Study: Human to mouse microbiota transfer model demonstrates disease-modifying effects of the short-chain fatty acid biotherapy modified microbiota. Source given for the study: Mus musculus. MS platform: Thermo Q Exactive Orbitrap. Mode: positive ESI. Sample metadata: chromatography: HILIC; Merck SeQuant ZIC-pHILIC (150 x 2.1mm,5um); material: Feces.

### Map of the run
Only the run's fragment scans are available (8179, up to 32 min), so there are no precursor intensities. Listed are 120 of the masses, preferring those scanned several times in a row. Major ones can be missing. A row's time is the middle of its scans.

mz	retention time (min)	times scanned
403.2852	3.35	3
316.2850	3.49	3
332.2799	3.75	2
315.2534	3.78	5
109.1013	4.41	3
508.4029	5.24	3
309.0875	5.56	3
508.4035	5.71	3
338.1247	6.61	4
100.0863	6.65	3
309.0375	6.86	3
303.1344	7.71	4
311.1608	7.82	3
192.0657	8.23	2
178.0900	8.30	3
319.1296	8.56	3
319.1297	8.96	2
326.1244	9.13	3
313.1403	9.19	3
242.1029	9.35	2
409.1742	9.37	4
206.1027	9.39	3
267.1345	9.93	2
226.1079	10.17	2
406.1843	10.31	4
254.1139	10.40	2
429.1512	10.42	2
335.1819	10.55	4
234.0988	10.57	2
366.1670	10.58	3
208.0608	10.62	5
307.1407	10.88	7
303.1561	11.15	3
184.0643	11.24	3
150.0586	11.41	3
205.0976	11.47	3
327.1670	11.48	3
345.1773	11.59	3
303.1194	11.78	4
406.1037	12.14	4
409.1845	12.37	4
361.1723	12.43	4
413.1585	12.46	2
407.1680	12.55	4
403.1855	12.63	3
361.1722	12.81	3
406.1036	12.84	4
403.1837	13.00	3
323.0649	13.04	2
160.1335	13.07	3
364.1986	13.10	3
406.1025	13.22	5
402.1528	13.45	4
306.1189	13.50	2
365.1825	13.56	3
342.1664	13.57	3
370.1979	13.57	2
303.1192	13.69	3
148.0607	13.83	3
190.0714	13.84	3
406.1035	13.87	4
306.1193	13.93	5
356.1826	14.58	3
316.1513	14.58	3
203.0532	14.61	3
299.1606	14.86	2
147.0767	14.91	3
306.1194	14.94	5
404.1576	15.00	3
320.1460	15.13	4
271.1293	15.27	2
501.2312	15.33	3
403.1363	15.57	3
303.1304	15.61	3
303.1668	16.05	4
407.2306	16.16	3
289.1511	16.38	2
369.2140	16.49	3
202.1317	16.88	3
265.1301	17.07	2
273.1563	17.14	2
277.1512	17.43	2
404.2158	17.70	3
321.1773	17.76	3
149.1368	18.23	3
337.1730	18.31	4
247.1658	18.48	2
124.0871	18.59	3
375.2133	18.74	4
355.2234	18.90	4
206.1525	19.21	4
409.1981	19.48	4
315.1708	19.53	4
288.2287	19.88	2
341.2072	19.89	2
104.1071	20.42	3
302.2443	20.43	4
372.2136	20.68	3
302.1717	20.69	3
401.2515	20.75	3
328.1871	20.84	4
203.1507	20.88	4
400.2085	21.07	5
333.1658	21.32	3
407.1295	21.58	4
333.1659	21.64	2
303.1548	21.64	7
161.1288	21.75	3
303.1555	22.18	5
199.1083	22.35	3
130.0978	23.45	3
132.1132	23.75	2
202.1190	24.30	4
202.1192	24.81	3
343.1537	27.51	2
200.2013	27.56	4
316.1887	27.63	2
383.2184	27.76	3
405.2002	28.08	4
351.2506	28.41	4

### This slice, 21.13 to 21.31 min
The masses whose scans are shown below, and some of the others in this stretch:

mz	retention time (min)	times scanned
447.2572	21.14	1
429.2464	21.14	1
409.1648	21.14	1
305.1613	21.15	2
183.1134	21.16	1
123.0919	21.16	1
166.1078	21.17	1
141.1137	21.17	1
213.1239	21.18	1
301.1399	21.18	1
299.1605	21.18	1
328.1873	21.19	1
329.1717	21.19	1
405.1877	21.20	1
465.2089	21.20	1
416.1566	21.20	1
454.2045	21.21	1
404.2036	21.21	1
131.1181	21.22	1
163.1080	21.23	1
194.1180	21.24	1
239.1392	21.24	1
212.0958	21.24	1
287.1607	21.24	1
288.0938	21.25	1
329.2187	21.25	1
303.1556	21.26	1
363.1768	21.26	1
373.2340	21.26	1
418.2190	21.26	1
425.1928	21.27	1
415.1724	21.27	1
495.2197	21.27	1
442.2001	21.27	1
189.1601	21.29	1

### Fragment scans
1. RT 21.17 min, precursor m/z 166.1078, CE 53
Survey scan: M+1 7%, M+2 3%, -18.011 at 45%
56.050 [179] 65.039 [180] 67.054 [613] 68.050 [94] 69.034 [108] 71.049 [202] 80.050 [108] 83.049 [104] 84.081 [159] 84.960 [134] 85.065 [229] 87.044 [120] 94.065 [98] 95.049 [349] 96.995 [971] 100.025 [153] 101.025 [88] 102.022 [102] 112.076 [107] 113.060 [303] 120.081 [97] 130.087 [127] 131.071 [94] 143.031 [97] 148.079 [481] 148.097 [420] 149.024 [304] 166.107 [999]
Best ion formula, uncertain: C6H16NO4+. Estimated probability 0.82.
Assigned peaks:
  m/z 166.107 C6H16NO4+ (precursor)
  m/z 148.097 C6H14NO3+
  m/z 131.071 C6H11O3+
  m/z 130.087 C6H12NO2+
  m/z 113.060 C6H9O2+
  m/z 112.076 C6H10NO+
  m/z 95.049 C6H7O+
  m/z 94.065 C6H8N+
  m/z 87.044 C4H7O2+
  m/z 85.065 C5H9O+
  m/z 84.081 C5H10N+
  m/z 83.049 C5H7O+
  m/z 80.050 C5H6N+
  m/z 71.049 C4H7O+
  m/z 69.034 C4H5O+
  m/z 68.050 C4H6N+
  m/z 67.054 C5H7+
  m/z 65.039 C5H5+
  m/z 56.050 C3H6N+

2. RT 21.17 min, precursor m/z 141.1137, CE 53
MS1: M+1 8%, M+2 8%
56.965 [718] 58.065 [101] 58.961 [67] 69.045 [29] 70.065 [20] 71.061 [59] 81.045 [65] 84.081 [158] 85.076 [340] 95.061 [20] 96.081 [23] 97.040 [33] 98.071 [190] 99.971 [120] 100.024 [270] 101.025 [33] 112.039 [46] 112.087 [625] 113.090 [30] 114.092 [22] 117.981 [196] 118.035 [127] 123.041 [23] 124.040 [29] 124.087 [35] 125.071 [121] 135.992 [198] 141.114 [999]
Ion C6H13N4+, likely [M+H]+ of C6H12N4; structure open.

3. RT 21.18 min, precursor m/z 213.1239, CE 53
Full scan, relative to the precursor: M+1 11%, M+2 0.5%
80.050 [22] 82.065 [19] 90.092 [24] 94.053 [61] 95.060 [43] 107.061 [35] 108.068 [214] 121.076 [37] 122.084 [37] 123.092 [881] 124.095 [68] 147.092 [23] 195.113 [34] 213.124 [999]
Composition C10H17N2O3+; not identified further. Estimated probability 0.99.
Assigned peaks:
  m/z 213.124 C10H17N2O3+ (precursor)
  m/z 123.092 C7H11N2+
  m/z 121.076 C7H9N2+
  m/z 108.068 C6H8N2+•
  m/z 95.060 C5H7N2+

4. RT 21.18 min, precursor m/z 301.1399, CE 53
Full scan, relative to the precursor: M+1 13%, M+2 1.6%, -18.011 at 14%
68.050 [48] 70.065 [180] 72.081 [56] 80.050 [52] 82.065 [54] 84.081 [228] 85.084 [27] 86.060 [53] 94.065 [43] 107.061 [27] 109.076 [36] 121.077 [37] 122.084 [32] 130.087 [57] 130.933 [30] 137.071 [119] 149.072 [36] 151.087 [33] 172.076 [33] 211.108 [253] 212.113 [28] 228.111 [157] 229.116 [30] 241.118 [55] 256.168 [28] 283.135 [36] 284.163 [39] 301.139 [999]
Composition C13H21N2O6+; not identified further. Estimated probability 0.93.
Assigned peaks:
  m/z 301.139 C13H21N2O6+ (precursor)
  m/z 241.118 C11H17N2O4+
  m/z 228.111 C10H16N2O4+•
  m/z 211.108 C10H15N2O3+
  m/z 172.076 C11H10NO+
  m/z 151.087 C8H11N2O+
  m/z 149.072 C8H9N2O+
  m/z 137.071 C7H9N2O+
  m/z 130.087 C6H12NO2+
  m/z 122.084 C7H10N2+•
  m/z 121.077 C7H9N2+
  m/z 109.076 C6H9N2+
  m/z 107.061 C6H7N2+
  m/z 94.065 C6H8N+
  m/z 86.060 C4H8NO+
  m/z 84.081 C5H10N+
  m/z 82.065 C5H8N+
  m/z 80.050 C5H6N+
  m/z 72.081 C4H10N+
  m/z 70.065 C4H8N+
  m/z 68.050 C4H6N+

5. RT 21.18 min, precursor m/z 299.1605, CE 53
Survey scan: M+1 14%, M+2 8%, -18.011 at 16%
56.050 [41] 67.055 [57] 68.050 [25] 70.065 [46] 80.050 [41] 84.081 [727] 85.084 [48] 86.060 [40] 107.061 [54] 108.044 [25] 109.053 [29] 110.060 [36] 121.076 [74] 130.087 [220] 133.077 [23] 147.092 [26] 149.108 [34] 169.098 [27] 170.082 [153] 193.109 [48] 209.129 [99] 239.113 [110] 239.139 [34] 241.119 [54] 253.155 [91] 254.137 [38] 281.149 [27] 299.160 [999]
Composition C14H23N2O5+; not identified further. Estimated probability 0.98. Class: Carboxylic acids and derivatives.
Assigned peaks:
  m/z 299.160 C14H23N2O5+ (precursor)
  m/z 253.155 C13H21N2O3+
  m/z 241.119 C11H17N2O4+
  m/z 239.139 C12H19N2O3+
  m/z 209.129 C11H17N2O2+
  m/z 170.082 C8H12NO3+
  m/z 149.108 C9H13N2+
  m/z 130.087 C6H12NO2+
  m/z 121.076 C7H9N2+
  m/z 110.060 C6H8NO+
  m/z 107.061 C6H7N2+
  m/z 86.060 C4H8NO+
  m/z 84.081 C5H10N+
  m/z 80.050 C5H6N+
  m/z 70.065 C4H8N+
  m/z 67.055 C5H7+
  m/z 56.050 C3H6N+

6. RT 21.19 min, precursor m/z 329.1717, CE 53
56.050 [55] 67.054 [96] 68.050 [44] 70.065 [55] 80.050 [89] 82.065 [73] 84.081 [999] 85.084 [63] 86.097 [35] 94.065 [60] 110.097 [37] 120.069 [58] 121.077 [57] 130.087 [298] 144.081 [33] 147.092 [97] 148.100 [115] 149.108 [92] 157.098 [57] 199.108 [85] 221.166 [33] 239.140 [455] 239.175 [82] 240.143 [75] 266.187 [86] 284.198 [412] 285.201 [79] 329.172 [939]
By mass alone: 157.098 C7H13N2O2+, 149.108 C9H13N2+, 147.092 C9H11N2+, 130.087 C6H12NO2+, 121.077 C7H9N2+, 94.065 C6H8N+, 84.081 C5H10N+, 82.065 C5H8N+, 80.050 C5H6N+, 70.065 C4H8N+, 67.054 C5H7+, 56.050 C3H6N+. The spectrum may be mixed.

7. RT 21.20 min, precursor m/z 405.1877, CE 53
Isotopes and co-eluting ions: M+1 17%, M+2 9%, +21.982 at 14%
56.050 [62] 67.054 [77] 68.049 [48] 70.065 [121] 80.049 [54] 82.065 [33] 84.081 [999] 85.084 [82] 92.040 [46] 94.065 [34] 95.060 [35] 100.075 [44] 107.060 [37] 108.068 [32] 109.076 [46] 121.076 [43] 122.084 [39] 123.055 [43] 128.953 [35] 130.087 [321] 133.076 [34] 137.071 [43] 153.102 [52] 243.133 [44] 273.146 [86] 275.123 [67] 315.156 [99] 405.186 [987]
Best ion formula, uncertain: C17H29N2O9+. Estimated probability 0.67. Class: Carboxylic acids and derivatives.
Assigned peaks:
  m/z 405.186 C17H29N2O9+ (precursor)
  m/z 315.156 C14H23N2O6+
  m/z 275.123 C11H19N2O6+
  m/z 273.146 C12H21N2O5+
  m/z 153.102 C8H13N2O+
  m/z 137.071 C7H9N2O+
  m/z 130.087 C6H12NO2+
  m/z 123.055 C6H7N2O+
  m/z 121.076 C7H9N2+
  m/z 109.076 C6H9N2+
  m/z 100.075 C5H10NO+
  m/z 84.081 C5H10N+
  m/z 80.049 C5H6N+
  m/z 70.065 C4H8N+
  m/z 68.049 C4H6N+
  m/z 67.054 C5H7+
  m/z 56.050 C3H6N+

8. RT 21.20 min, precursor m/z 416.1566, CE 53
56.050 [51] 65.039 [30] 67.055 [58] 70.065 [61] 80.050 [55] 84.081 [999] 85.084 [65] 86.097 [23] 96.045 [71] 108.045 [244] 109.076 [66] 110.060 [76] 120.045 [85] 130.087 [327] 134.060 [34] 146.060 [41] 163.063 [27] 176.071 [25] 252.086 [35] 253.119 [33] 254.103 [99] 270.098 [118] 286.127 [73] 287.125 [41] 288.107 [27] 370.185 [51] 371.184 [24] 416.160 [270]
Candidate ion formulas, none certain: C18H26NO10+ 0.61. If C18H26NO10+: peaks explained: 270.098 C12H16NO6+, 254.103 C12H16NO5+, 67.055 C5H7+. The spectrum may be mixed.

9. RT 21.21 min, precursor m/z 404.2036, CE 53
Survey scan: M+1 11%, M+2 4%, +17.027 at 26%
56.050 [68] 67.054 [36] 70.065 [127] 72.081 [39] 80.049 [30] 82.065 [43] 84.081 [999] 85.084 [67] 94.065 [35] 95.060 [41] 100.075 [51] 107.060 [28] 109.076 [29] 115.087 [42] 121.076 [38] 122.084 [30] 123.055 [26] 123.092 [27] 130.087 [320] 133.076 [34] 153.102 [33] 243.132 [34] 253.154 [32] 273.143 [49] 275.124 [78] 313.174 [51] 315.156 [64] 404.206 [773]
Candidate ion formulas, none certain: C17H30N3O8+ 0.73. If right, neutral C17H29N3O8, [M+H]+. If C17H30N3O8+: fragment formulas: 315.156 C14H23N2O6+, 275.124 C11H19N2O6+, 130.087 C6H12NO2+, 115.087 C5H11N2O+, 100.075 C5H10NO+, 95.060 C5H7N2+, 84.081 C5H10N+, 82.065 C5H8N+, 70.065 C4H8N+, 56.050 C3H6N+.

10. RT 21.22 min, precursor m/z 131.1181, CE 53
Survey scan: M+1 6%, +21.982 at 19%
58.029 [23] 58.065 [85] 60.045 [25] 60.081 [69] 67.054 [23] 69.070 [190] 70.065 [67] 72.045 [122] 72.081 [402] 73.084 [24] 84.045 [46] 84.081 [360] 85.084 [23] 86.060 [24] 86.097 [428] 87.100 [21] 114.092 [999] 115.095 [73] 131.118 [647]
Composition C6H15N2O+; not identified further. Estimated probability 1.00.
Candidates for C6H14N2O [M+H]+, with the chance of each:
  N-acetylputrescine, CC(=O)NCCCCN: 18%
  N-(5-aminopentyl)formamide, NCCCCCNC=O: 4%
  none of these: 78%
Assigned peaks:
  m/z 131.118 C6H15N2O+ (precursor)
  m/z 114.092 C6H12NO+
  m/z 86.097 C5H12N+
  m/z 84.081 C5H10N+
  m/z 72.081 C4H10N+
  m/z 72.045 C3H6NO+
  m/z 70.065 C4H8N+
  m/z 69.070 C5H9+
  m/z 60.081 C3H10N+
  m/z 58.065 C3H8N+

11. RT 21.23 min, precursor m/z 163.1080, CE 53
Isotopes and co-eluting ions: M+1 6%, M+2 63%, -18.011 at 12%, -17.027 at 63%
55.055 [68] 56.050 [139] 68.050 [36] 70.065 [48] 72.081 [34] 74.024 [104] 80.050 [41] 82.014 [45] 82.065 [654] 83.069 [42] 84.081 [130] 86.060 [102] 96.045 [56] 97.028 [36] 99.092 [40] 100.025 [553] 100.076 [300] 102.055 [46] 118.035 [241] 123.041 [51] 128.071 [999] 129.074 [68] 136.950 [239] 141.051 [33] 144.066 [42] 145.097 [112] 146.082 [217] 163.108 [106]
Ion C6H15N2O3+, likely [M+H]+ of C6H14N2O3; structure open. Estimated probability 0.95. Class: Carboxylic acids and derivatives.
Candidates for C6H14N2O3 [M+H]+, with the chance of each:
  5-hydroxylysine, NCC(O)CCC(N)C(=O)O: 29%
  2,6-diamino-6-hydroxyhexanoic acid, NC(O)CCCC(N)C(=O)O: 15%
  3-hydroxylysine, NCCCC(O)C(N)C(=O)O: 4%
  2,5-diamino-2-hydroxyhexanoic acid, CC(N)CCC(N)(O)C(=O)O: 3%
  none of these: 49%
Assigned peaks:
  m/z 163.108 C6H15N2O3+ (precursor)
  m/z 146.082 C6H12NO3+
  m/z 145.097 C6H13N2O2+
  m/z 128.071 C6H10NO2+
  m/z 102.055 C4H8NO2+
  m/z 100.076 C5H10NO+
  m/z 99.092 C5H11N2+
  m/z 96.045 C5H6NO+
  m/z 86.060 C4H8NO+
  m/z 84.081 C5H10N+
  m/z 82.065 C5H8N+
  m/z 80.050 C5H6N+
  m/z 74.024 C2H4NO2+
  m/z 70.065 C4H8N+
  m/z 56.050 C3H6N+
  m/z 55.055 C4H7+

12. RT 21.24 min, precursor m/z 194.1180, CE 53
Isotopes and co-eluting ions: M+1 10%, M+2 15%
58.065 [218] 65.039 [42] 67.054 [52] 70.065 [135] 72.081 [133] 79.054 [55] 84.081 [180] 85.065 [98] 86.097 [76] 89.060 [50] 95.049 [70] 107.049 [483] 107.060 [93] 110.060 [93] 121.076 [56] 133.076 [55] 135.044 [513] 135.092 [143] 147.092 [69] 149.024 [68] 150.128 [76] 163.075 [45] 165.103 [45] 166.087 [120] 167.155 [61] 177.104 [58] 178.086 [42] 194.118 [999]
Ion C11H16NO2+, likely [M+H]+ of C11H15NO2; structure open. Estimated probability 0.84.
Assigned peaks:
  m/z 194.118 C11H16NO2+ (precursor)
  m/z 178.086 C10H12NO2+
  m/z 166.087 C9H12NO2+
  m/z 163.075 C10H11O2+
  m/z 150.128 C10H16N+
  m/z 135.044 C8H7O2+
  m/z 110.060 C6H8NO+
  m/z 107.049 C7H7O+
  m/z 95.049 C6H7O+
  m/z 86.097 C5H12N+
  m/z 85.065 C5H9O+
  m/z 84.081 C5H10N+
  m/z 79.054 C6H7+
  m/z 72.081 C4H10N+
  m/z 70.065 C4H8N+
  m/z 67.054 C5H7+
  m/z 65.039 C5H5+
  m/z 58.065 C3H8N+

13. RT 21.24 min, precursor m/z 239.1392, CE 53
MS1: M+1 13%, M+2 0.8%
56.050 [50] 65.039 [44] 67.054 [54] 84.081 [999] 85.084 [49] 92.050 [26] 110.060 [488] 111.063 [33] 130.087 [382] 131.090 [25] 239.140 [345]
Composition C12H19N2O3+; not identified further. Estimated probability 0.99.
Assigned peaks:
  m/z 239.140 C12H19N2O3+ (precursor)
  m/z 130.087 C6H12NO2+
  m/z 110.060 C6H8NO+
  m/z 84.081 C5H10N+
  m/z 67.054 C5H7+
  m/z 65.039 C5H5+
  m/z 56.050 C3H6N+

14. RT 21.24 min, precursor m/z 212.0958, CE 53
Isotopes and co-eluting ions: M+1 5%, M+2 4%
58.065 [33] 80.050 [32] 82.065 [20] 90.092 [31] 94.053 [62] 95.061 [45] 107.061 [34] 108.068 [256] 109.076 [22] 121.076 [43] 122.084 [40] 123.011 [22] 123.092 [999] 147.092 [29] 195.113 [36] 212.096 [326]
Best ion formula, uncertain: C7H18NO4S+. This spectrum alone may not be enough to confirm it.

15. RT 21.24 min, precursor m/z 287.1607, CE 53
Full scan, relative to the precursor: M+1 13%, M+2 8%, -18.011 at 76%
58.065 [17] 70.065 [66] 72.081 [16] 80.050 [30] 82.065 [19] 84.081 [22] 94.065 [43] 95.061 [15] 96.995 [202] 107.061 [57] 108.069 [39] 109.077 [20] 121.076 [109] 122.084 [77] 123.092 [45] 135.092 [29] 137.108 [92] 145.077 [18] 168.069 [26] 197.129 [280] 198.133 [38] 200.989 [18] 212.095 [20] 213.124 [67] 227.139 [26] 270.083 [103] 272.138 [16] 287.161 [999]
By mass alone: 137.108 C8H13N2+, 135.092 C8H11N2+, 123.092 C7H11N2+, 121.076 C7H9N2+, 109.077 C6H9N2+, 107.061 C6H7N2+, 95.061 C5H7N2+, 94.065 C6H8N+, 84.081 C5H10N+, 82.065 C5H8N+, 80.050 C5H6N+, 72.081 C4H10N+, 70.065 C4H8N+, 58.065 C3H8N+.

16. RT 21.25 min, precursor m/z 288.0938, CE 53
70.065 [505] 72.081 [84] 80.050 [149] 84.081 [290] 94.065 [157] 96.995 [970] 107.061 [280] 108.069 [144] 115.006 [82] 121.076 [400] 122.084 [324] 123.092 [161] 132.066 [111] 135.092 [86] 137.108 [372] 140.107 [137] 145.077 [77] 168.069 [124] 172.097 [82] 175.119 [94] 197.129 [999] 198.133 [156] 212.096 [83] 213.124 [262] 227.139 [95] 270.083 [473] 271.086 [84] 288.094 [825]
Neutral losses: H2O to 270.083. By mass alone: 172.097 C8H14NO3+, 121.076 C7H9N2+, 107.061 C6H7N2+, 94.065 C6H8N+, 84.081 C5H10N+, 80.050 C5H6N+, 72.081 C4H10N+, 70.065 C4H8N+. The spectrum may be mixed.

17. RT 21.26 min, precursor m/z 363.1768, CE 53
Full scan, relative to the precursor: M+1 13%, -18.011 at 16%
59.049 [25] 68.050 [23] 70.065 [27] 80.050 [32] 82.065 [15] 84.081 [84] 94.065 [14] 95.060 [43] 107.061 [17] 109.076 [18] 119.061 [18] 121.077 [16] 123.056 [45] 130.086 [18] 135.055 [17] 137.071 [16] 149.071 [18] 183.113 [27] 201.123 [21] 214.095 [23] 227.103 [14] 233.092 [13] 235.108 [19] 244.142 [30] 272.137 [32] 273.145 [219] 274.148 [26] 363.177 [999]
Formula C15H26N2O8 ([M+H]+), rings plus double bonds: 4. No structure assigned.
Assigned peaks:
  m/z 363.177 C15H27N2O8+ (precursor)
  m/z 273.145 C12H21N2O5+
  m/z 272.137 C12H20N2O5+•
  m/z 235.108 C12H15N2O3+
  m/z 233.092 C12H13N2O3+
  m/z 227.103 C10H15N2O4+
  m/z 214.095 C9H14N2O4+•
  m/z 201.123 C9H17N2O3+
  m/z 183.113 C9H15N2O2+
  m/z 149.071 C8H9N2O+
  m/z 137.071 C7H9N2O+
  m/z 135.055 C7H7N2O+
  m/z 130.086 C6H12NO2+
  m/z 123.056 C6H7N2O+
  m/z 121.077 C7H9N2+
  m/z 119.061 C7H7N2+
  m/z 109.076 C6H9N2+
  m/z 107.061 C6H7N2+
  m/z 95.060 C5H7N2+
  m/z 94.065 C6H8N+
  m/z 84.081 C5H10N+
  m/z 82.065 C5H8N+
  m/z 80.050 C5H6N+
  m/z 70.065 C4H8N+
  m/z 68.050 C4H6N+
  m/z 59.049 C3H7O+

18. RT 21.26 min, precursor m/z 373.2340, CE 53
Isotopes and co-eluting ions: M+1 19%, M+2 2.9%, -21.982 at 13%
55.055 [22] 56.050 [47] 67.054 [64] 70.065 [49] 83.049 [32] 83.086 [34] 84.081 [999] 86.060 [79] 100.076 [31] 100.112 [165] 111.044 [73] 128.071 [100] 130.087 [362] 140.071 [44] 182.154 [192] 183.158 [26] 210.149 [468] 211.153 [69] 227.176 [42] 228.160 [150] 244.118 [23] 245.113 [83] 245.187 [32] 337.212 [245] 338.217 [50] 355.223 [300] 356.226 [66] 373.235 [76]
Ion C18H33N2O6+, likely [M+H]+ of C18H32N2O6; structure open. Estimated probability 0.78.
Candidates for C18H32N2O6 [M+H]+, with the chance of each:
  O=C(O)CCCCC(=O)NCCCCCCNC(=O)CCCCC(=O)O: 25%
  none of these: 75%
Assigned peaks:
  m/z 373.235 C18H33N2O6+ (precursor)
  m/z 355.223 C18H31N2O5+
  m/z 337.212 C18H29N2O4+
  m/z 245.113 C10H17N2O5+
  m/z 228.160 C12H22NO3+
  m/z 227.176 C12H23N2O2+
  m/z 210.149 C12H20NO2+
  m/z 182.154 C11H20NO+
  m/z 140.071 C7H10NO2+
  m/z 130.087 C6H12NO2+
  m/z 128.071 C6H10NO2+
  m/z 111.044 C6H7O2+
  m/z 100.112 C6H14N+
  m/z 86.060 C4H8NO+
  m/z 84.081 C5H10N+
  m/z 70.065 C4H8N+
  m/z 67.054 C5H7+
  m/z 56.050 C3H6N+

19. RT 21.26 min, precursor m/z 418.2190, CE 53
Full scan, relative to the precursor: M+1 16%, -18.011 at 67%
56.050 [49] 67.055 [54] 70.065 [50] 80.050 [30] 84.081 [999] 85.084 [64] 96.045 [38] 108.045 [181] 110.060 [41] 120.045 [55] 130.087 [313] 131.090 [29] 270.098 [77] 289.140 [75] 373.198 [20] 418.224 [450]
Candidate ion formulas, none certain: C18H32N3O8+ 0.82. If right, neutral C18H31N3O8, [M+H]+. If C18H32N3O8+: peaks explained: 289.140 C12H21N2O6+, 270.098 C12H16NO6+, 130.087 C6H12NO2+, 120.045 C7H6NO+, 110.060 C6H8NO+, 108.045 C6H6NO+, 84.081 C5H10N+, 70.065 C4H8N+, 67.055 C5H7+, 56.050 C3H6N+.

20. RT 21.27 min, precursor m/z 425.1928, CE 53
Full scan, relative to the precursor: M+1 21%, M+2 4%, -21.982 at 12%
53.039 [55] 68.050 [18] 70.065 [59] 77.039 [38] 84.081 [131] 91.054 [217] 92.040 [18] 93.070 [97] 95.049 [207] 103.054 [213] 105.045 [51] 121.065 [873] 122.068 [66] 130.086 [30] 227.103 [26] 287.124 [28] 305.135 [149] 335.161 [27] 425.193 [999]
Candidate ion formulas, none certain: C20H29N2O8+ 0.80. If C20H29N2O8+: assigned product ions: 305.135 C12H21N2O7+, 121.065 C8H9O+, 105.045 C6H5N2+, 103.054 C8H7+, 95.049 C6H7O+, 93.070 C7H9+, 91.054 C7H7+, 84.081 C5H10N+, 77.039 C6H5+, 70.065 C4H8N+, 53.039 C4H5+.

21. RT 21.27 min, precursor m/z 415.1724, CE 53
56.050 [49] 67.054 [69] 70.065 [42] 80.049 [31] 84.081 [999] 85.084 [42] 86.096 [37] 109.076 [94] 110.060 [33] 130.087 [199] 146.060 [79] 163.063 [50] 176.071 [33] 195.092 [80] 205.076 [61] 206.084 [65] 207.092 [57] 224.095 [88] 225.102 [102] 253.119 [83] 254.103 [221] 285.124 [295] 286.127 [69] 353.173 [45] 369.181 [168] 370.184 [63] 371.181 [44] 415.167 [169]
By mass alone: 130.087 C6H12NO2+, 109.076 C6H9N2+, 84.081 C5H10N+, 67.054 C5H7+. Candidate ion formulas, none certain: C18H27N2O9+ 0.28. The spectrum may be mixed.

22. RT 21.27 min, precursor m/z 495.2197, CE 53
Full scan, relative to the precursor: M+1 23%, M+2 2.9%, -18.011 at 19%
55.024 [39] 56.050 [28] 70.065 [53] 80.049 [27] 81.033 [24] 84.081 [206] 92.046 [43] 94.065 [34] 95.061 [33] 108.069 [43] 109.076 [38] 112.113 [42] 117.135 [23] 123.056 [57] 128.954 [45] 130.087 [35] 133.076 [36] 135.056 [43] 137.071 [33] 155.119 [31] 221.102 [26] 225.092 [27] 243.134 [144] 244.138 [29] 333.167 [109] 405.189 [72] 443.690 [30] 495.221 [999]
Neutral losses: C6H10O5 to 333.167. Candidate ion formulas, none certain: C20H35N2O12+ 0.57. If right, neutral C20H34N2O12, [M+H]+. If C20H35N2O12+: assigned ions: 405.189 C17H29N2O9+, 333.167 C14H25N2O7+, 243.134 C11H19N2O4+, 225.092 C15H13O2+, 221.102 C9H17O6+, 155.119 C8H15N2O+, 137.071 C7H9N2O+, 135.056 C7H7N2O+, 133.076 C8H9N2+, 130.087 C6H12NO2+, 123.056 C6H7N2O+, 112.113 C7H14N+, 109.076 C6H9N2+, 95.061 C5H7N2+, 94.065 C6H8N+, 84.081 C5H10N+, 81.033 C5H5O+, 80.049 C5H6N+, 70.065 C4H8N+, 56.050 C3H6N+.

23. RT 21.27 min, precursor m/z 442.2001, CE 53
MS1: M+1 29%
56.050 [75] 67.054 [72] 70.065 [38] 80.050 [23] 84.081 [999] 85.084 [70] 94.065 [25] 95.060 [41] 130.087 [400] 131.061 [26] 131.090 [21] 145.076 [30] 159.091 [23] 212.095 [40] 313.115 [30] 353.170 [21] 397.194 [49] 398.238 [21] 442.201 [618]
By mass alone: 130.087 C6H12NO2+, 84.081 C5H10N+, 67.054 C5H7+, 56.050 C3H6N+.

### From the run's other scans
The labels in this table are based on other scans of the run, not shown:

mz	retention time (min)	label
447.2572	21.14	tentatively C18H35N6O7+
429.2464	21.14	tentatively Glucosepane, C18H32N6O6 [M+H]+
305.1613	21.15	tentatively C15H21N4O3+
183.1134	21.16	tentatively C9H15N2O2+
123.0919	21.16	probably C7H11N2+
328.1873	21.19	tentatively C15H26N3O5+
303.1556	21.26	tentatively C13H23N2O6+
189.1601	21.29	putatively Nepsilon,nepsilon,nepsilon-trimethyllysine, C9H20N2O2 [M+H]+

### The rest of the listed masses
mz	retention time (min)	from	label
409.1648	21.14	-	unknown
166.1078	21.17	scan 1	tentatively C6H16NO4+
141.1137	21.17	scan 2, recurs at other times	probably C6H12N4 [M+H]+ (perhaps background, or a peak's tail)
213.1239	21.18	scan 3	C10H17N2O3+
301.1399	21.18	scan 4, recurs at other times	C13H21N2O6+ (perhaps background, or a peak's tail)
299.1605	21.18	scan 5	C14H23N2O5+
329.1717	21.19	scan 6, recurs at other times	unknown (perhaps background, or a peak's tail)
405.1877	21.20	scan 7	tentatively C17H29N2O9+
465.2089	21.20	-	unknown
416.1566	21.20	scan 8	unknown
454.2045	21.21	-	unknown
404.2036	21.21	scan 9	unknown
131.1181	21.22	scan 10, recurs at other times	C6H15N2O+ (perhaps background, or a peak's tail)
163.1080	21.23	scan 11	probably C6H14N2O3 [M+H]+
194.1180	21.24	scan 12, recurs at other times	probably C11H15NO2 [M+H]+ (perhaps background, or a peak's tail)
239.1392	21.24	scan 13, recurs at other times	C12H19N2O3+ (perhaps background, or a peak's tail)
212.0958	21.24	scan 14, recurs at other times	tentatively C7H18NO4S+ (perhaps background, or a peak's tail)
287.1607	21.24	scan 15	unknown
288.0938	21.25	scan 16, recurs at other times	unknown (perhaps background, or a peak's tail)
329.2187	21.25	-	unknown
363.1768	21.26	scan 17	probably C15H26N2O8 [M+H]+
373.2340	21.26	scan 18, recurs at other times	probably C18H32N2O6 [M+H]+ (perhaps background, or a peak's tail)
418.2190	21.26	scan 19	unknown
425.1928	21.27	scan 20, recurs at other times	unknown (perhaps background, or a peak's tail)
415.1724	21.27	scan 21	unknown
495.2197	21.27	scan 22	unknown
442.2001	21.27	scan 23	unknown